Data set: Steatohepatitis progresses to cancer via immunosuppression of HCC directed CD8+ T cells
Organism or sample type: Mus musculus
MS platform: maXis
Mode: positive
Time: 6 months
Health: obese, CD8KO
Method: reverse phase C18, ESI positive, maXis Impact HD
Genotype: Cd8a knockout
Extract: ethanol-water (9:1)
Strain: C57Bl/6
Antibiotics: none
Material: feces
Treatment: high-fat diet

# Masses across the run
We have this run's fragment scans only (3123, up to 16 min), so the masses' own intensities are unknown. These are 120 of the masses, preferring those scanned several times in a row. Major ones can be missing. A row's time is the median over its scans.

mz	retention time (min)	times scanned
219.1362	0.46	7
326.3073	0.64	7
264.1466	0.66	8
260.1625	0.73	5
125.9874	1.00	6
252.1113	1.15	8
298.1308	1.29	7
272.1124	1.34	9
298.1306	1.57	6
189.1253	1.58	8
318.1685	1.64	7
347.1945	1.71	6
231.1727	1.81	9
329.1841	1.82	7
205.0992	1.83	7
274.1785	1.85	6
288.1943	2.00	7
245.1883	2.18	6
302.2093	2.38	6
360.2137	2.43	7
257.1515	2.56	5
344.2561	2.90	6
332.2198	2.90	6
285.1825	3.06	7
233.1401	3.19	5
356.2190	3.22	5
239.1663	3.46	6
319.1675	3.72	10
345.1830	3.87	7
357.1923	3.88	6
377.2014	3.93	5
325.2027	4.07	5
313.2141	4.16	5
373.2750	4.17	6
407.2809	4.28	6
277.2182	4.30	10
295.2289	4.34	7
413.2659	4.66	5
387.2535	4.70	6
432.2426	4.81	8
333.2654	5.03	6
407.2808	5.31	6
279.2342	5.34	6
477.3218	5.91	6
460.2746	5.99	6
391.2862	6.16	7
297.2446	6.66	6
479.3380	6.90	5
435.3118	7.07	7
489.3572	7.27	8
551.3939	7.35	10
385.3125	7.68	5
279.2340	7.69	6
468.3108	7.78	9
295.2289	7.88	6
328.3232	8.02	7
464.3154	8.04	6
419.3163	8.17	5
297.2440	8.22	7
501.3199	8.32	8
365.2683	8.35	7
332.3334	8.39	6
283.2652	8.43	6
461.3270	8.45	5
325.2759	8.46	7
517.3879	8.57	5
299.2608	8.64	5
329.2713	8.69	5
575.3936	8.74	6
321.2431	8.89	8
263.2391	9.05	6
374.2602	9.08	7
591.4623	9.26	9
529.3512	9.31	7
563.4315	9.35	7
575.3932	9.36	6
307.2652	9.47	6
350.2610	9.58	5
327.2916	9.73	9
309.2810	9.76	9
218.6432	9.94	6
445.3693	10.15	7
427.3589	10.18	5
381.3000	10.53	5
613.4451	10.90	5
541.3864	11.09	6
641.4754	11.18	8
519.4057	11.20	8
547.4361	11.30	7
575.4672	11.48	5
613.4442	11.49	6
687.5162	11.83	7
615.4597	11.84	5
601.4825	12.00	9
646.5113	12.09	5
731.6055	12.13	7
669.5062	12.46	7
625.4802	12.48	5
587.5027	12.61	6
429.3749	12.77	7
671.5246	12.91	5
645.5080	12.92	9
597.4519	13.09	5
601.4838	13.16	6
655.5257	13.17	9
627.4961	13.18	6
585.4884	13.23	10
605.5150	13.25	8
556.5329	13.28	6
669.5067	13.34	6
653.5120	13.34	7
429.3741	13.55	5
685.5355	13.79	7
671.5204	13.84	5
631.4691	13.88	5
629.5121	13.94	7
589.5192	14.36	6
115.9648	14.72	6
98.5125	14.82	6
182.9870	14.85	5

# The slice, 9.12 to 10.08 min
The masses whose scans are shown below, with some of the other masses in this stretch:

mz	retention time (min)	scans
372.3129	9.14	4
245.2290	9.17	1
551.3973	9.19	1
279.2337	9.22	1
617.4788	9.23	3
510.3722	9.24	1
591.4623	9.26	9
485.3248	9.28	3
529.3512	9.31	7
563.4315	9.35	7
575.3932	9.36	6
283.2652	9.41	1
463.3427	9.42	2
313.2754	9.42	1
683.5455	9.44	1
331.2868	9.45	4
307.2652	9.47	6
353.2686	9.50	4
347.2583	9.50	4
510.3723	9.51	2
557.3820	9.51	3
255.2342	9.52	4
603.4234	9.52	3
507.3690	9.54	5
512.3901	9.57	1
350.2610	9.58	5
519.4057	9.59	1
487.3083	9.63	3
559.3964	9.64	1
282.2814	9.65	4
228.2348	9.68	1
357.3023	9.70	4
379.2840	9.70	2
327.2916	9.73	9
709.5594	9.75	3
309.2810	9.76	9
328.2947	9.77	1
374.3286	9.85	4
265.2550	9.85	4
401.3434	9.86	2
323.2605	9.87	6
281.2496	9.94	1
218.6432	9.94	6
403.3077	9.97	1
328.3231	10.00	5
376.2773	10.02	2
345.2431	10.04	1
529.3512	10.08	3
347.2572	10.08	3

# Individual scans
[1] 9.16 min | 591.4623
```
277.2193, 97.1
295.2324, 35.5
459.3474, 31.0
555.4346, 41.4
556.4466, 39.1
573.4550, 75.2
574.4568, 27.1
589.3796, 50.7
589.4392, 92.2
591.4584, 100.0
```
Losses from the precursor: H2O to 573.4550. No formula scored well. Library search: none.

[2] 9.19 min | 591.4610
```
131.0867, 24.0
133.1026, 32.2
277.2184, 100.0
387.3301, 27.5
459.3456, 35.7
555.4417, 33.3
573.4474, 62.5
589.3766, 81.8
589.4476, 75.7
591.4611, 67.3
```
The ion is C36H63O6+. A better scan would help confirm this.
Fragment ions:
591.4611 = precursor
555.4417 = C36H59O4+ (2 H2O lost)
459.3456 = C29H47O4+
387.3301 = C26H43O2+
277.2184 = C18H29O2+
133.1026 = C10H13+
131.0867 = C10H11+

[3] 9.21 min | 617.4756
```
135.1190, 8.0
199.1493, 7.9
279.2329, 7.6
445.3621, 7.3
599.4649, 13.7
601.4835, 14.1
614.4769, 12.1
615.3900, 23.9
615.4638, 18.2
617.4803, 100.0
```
Losses from the precursor: H2O to 599.4649. Low-mass fragments fit 135.1190 C10H15+. No formula scored well. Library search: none.

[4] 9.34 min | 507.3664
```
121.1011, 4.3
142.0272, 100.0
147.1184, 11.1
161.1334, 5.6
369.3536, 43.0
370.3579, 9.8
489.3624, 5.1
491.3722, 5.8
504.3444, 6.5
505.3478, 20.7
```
Low-mass fragments fit 161.1334 C12H17+, 147.1184 C11H15+. No formula scored well. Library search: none.

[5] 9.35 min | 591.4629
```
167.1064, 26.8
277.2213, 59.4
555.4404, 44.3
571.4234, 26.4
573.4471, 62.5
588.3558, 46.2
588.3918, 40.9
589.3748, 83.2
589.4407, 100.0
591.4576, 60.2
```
Losses from the precursor: 2 H2O to 555.4404. No formula scored well. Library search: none.

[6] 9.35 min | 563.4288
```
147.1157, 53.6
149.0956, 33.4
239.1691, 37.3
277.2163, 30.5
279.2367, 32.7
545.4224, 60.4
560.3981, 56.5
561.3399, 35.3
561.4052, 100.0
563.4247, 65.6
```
Losses from the precursor: H2O to 545.4224. No formula scored well. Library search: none.

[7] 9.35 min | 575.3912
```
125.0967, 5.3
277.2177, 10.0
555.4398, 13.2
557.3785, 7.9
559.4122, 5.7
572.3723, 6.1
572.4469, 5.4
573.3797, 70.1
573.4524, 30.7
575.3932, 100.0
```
Losses from the precursor: H2O to 557.3785. No formula scored well. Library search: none.

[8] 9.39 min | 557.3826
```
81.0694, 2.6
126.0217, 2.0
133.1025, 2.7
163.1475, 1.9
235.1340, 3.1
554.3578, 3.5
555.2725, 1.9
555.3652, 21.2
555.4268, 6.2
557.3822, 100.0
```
Tentative composition C32H54NaO6+. A better scan would help confirm this.

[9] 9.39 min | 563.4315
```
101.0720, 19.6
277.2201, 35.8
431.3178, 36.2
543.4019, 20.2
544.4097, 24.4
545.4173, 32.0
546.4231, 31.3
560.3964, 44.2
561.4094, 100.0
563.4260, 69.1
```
Low-mass fragments fit 101.0720 C4H9N2O+. No formula scored well. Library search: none.

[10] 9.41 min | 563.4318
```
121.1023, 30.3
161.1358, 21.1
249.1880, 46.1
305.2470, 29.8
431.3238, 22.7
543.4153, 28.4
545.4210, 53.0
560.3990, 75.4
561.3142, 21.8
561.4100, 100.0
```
Losses from the precursor: H2O to 545.4210. Low-mass fragments fit 121.1023 C9H13+. No formula scored well. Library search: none.

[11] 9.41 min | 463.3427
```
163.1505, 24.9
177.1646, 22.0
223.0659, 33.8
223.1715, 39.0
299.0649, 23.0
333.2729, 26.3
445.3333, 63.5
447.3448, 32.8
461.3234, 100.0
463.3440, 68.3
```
Tentative composition C28H47O5+.

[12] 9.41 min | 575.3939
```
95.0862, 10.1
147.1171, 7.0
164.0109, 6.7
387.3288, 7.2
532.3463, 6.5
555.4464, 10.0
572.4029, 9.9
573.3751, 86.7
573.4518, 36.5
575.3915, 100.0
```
Low-mass fragments fit 95.0862 C7H11+. No formula scored well. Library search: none.

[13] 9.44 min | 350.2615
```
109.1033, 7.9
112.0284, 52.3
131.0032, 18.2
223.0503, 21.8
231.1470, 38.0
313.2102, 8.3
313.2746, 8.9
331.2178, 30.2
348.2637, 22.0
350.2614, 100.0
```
Low-mass fragments fit 109.1033 C8H13+. No formula scored well. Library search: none.

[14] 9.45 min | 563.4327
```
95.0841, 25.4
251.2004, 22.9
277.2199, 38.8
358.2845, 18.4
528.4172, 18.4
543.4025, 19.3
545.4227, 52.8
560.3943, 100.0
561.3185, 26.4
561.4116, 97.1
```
Losses from the precursor: H2O to 545.4227. No formula scored well. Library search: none.

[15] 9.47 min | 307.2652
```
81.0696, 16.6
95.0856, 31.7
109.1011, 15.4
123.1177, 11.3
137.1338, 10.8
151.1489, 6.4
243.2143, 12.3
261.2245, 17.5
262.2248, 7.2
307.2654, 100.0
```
Ion C20H35O2+, likely [M+H]+ of C20H34O2; structure open. Class: Fatty Acyls.
Fragment ions:
307.2654 = precursor
261.2245 = C18H29O+ (C2H6O lost)
243.2143 = C18H27+
151.1489 = C11H19+
137.1338 = C10H17+
123.1177 = C9H15+
109.1011 = C8H13+
95.0856 = C7H11+
81.0696 = C6H9+

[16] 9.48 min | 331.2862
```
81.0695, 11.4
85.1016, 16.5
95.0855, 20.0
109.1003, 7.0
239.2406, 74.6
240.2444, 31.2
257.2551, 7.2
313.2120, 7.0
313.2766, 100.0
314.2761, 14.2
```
Tentatively the lipid MG 16:0 (C19H38O4, [M+H]+).
Fragment ions:
313.2766 = C19H37O3+ (H2O lost)
109.1003 = C8H13+
95.0855 = C7H11+
85.1016 = C6H13+
81.0695 = C6H9+

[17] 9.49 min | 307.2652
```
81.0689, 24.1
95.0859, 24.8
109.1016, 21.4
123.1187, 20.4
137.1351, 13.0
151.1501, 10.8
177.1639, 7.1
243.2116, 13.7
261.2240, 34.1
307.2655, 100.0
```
Ion C20H35O2+, likely [M+H]+ of C20H34O2; structure open. Class: Fatty Acyls.
Fragment ions:
307.2655 = precursor
261.2240 = C18H29O+ (C2H6O lost)
243.2116 = C18H27+
177.1639 = C13H21+
151.1501 = C11H19+
123.1187 = C9H15+
109.1016 = C8H13+
95.0859 = C7H11+
81.0689 = C6H9+

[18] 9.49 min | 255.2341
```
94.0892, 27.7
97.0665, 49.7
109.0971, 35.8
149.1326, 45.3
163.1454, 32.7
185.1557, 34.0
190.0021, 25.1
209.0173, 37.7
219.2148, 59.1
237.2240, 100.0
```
Losses from the precursor: H2O to 237.2240, 2 H2O to 219.2148. Low-mass fragments fit 97.0665 C6H9O+. No formula scored well. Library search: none.

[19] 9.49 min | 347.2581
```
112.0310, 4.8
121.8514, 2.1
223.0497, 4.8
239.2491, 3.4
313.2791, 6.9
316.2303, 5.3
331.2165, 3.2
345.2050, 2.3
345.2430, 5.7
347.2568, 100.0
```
Tentative composition C22H35O3+. A better scan would help confirm this.

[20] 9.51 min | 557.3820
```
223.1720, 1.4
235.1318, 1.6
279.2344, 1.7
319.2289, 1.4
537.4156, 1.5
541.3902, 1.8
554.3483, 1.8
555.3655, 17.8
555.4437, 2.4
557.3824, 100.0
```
Tentative composition C32H54NaO6+. A better scan would help confirm this.

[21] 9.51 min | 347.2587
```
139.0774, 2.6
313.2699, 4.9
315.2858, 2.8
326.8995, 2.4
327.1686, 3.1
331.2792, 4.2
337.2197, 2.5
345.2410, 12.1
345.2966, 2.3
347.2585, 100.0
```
Tentative composition C22H35O3+. A better scan would help confirm this.

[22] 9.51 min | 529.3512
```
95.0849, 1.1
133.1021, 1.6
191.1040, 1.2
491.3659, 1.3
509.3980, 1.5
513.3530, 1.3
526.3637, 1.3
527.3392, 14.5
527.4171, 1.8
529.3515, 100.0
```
Tentative composition C30H50NaO6+.

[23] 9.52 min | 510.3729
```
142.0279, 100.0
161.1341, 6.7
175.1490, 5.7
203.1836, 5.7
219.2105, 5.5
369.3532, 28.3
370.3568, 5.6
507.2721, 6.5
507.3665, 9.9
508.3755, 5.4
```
[M+H]+ of C29H52NO4P; probably CC(C)CCCC(C)C1CCC2C3CC=C4CC(OP(=O)(O)OCCN)CCC4(C)C3CCC12C or a near isomer.
Fragment ions:
369.3532 = C27H45+
219.2105 = C16H27+
175.1490 = C13H19+
161.1341 = C12H17+
142.0279 = C2H9NO4P+
Chance of each structure for C29H52NO4P [M+H]+:
CC(C)CCCC(C)C1CCC2C3CC=C4CC(OP(=O)(O)OCCN)CCC4(C)C3CCC12C (34%)
something else (66%)

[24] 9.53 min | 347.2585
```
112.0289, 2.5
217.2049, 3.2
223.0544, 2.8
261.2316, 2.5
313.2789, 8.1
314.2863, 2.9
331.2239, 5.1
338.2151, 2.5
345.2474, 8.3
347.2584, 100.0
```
Tentative composition C22H35O3+. A better scan would help confirm this.

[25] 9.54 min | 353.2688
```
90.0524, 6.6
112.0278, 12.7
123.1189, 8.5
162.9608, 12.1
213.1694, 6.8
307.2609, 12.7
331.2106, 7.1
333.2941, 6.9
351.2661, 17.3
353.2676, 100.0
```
Elutes with scan 16, and together they fit one molecule, C19H38O4, as [M+H]+ there and [M+Na]+ here. That would make the ion C19H38NaO4+.

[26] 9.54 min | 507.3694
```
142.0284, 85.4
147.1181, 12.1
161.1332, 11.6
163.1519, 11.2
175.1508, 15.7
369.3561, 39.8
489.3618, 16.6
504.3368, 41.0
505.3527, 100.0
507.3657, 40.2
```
Tentative composition C30H51O6+.
Fragment ions:
507.3657 = precursor
489.3618 = C30H49O5+ (H2O lost)
369.3561 = C27H45+
175.1508 = C13H19+
161.1332 = C12H17+
147.1181 = C11H15+
Chance of each structure for C30H50O6 [M+H]+:
CC(C)C1(O)CCC2(C)CC(O)(C3CCC4C3(C)CCC3OC(C)(C)C(O)C(=O)C(O)C34C)CCC21 (15%)
something else (85%)

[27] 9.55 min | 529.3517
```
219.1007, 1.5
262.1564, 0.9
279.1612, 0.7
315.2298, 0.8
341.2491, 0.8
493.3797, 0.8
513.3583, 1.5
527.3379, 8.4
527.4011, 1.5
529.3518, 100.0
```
Tentative composition C30H50NaO6+.

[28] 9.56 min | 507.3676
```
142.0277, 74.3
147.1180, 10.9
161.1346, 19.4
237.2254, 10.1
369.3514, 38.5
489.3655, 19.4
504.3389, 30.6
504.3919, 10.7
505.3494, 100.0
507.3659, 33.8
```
Tentative composition C30H51O6+. A better scan would help confirm this.

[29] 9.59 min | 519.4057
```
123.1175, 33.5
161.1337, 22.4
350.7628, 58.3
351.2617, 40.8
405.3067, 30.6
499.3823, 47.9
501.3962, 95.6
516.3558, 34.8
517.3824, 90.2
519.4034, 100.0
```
Losses from the precursor: H2O to 501.3962. Low-mass fragments fit 161.1337 C12H17+, 123.1175 C9H15+. No formula scored well. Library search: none.

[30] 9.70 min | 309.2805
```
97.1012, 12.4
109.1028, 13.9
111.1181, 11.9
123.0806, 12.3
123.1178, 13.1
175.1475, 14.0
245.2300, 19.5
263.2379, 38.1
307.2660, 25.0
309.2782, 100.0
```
The ion is C20H37O2+. Class: Fatty Acyls.
Fragment ions:
309.2782 = precursor
263.2379 = C18H31O+ (C2H6O lost)
245.2300 = C18H29+
123.1178 = C9H15+
123.0806 = C8H11O+
111.1181 = C8H15+
109.1028 = C8H13+
97.1012 = C7H13+

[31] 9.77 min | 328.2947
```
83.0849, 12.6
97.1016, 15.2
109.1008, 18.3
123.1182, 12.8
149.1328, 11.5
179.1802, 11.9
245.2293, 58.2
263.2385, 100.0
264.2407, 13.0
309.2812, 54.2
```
Low-mass fragments fit 123.1182 C9H15+, 97.1016 C7H13+, 83.0849 C6H11+. No formula scored well. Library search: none.

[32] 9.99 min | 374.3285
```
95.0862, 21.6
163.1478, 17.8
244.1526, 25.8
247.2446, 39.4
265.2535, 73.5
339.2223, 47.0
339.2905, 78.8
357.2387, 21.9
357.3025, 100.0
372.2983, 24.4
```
Likely the lipid MG 18:1 (C21H40O4, [M+NH4]+).
Fragment ions:
357.3025 = C21H41O4+ (NH3 lost)
339.2905 = C21H39O3+ (H2O + NH3 lost)
265.2535 = C18H33O+
247.2446 = C18H31+
163.1478 = C12H19+
95.0862 = C7H11+

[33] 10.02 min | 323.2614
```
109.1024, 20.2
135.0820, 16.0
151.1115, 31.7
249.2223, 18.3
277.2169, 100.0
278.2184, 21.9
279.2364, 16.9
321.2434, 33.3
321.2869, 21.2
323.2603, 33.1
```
The ion is C20H35O3+. A better scan would help confirm this.
Fragment ions:
323.2603 = precursor
277.2169 = C18H29O2+ (C2H6O lost)
249.2223 = C17H29O+ (C3H6O2 lost)
151.1115 = C10H15O+
135.0820 = C9H11O+
109.1024 = C8H13+

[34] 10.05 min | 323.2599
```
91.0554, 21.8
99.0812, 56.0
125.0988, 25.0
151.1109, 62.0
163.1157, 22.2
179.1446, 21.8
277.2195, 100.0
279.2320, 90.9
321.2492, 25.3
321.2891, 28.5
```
Tentative composition C20H35O3+.

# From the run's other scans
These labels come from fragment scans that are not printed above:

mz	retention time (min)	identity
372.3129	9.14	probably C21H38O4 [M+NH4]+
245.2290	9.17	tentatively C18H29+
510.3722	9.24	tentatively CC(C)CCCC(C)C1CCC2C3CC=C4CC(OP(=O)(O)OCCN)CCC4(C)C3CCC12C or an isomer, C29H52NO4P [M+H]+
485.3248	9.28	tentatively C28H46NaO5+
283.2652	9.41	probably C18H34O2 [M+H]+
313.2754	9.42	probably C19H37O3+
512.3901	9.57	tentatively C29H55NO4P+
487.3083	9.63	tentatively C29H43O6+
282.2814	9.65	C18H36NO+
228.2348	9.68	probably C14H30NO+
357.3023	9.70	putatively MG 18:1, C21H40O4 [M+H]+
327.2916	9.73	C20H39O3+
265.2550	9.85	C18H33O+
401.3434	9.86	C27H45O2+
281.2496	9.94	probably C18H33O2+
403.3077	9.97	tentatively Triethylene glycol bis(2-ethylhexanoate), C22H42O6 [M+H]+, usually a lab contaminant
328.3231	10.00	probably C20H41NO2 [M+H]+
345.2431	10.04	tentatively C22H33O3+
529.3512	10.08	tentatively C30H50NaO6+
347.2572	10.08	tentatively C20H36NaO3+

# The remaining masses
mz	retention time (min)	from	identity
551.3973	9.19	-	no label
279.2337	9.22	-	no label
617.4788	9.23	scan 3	no label
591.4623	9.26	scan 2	probably C36H63O6+
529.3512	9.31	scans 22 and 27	tentatively C30H50NaO6+
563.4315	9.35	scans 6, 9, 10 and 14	no label
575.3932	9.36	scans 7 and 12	no label
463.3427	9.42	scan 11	tentatively C28H47O5+
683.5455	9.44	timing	probably [2M+Na]+ of the molecule that gives 331.2868 (tentatively MG 16:0)
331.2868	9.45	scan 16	tentatively MG 16:0, C19H38O4 [M+H]+
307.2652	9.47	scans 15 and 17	probably C20H34O2 [M+H]+
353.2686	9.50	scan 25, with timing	probably [M+Na]+ of the molecule that gives 331.2868 (tentatively MG 16:0)
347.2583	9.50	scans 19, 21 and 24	tentatively C22H35O3+
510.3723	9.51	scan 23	likely CC(C)CCCC(C)C1CCC2C3CC=C4CC(OP(=O)(O)OCCN)CCC4(C)C3CCC12C or an isomer, C29H52NO4P [M+H]+
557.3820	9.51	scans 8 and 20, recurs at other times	tentatively C32H54NaO6+ (perhaps background, or a peak's tail)
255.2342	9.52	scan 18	no label
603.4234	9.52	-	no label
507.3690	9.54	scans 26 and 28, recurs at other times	tentatively C30H51O6+ (perhaps background, or a peak's tail)
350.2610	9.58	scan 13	no label
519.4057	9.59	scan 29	no label
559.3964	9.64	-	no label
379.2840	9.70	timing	probably [M+Na]+ of the molecule that gives 357.3023 (putatively MG 18:1)
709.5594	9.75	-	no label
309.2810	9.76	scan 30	C20H37O2+
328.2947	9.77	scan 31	no label
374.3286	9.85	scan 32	likely MG 18:1, C21H40O4 [M+NH4]+
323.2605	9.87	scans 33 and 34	probably C20H35O3+
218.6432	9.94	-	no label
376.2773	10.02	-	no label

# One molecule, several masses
- At 9.45 min, 3 masses probably come from one molecule, tentatively MG 16:0 (C19H38O4): 331.2868 [M+H]+, 353.2686 [M+Na]+ and 683.5455 [2M+Na]+.
- At 9.70 min, 2 masses probably come from one molecule, putatively MG 18:1 (C21H40O4): 357.3023 [M+H]+ and 379.2840 [M+Na]+.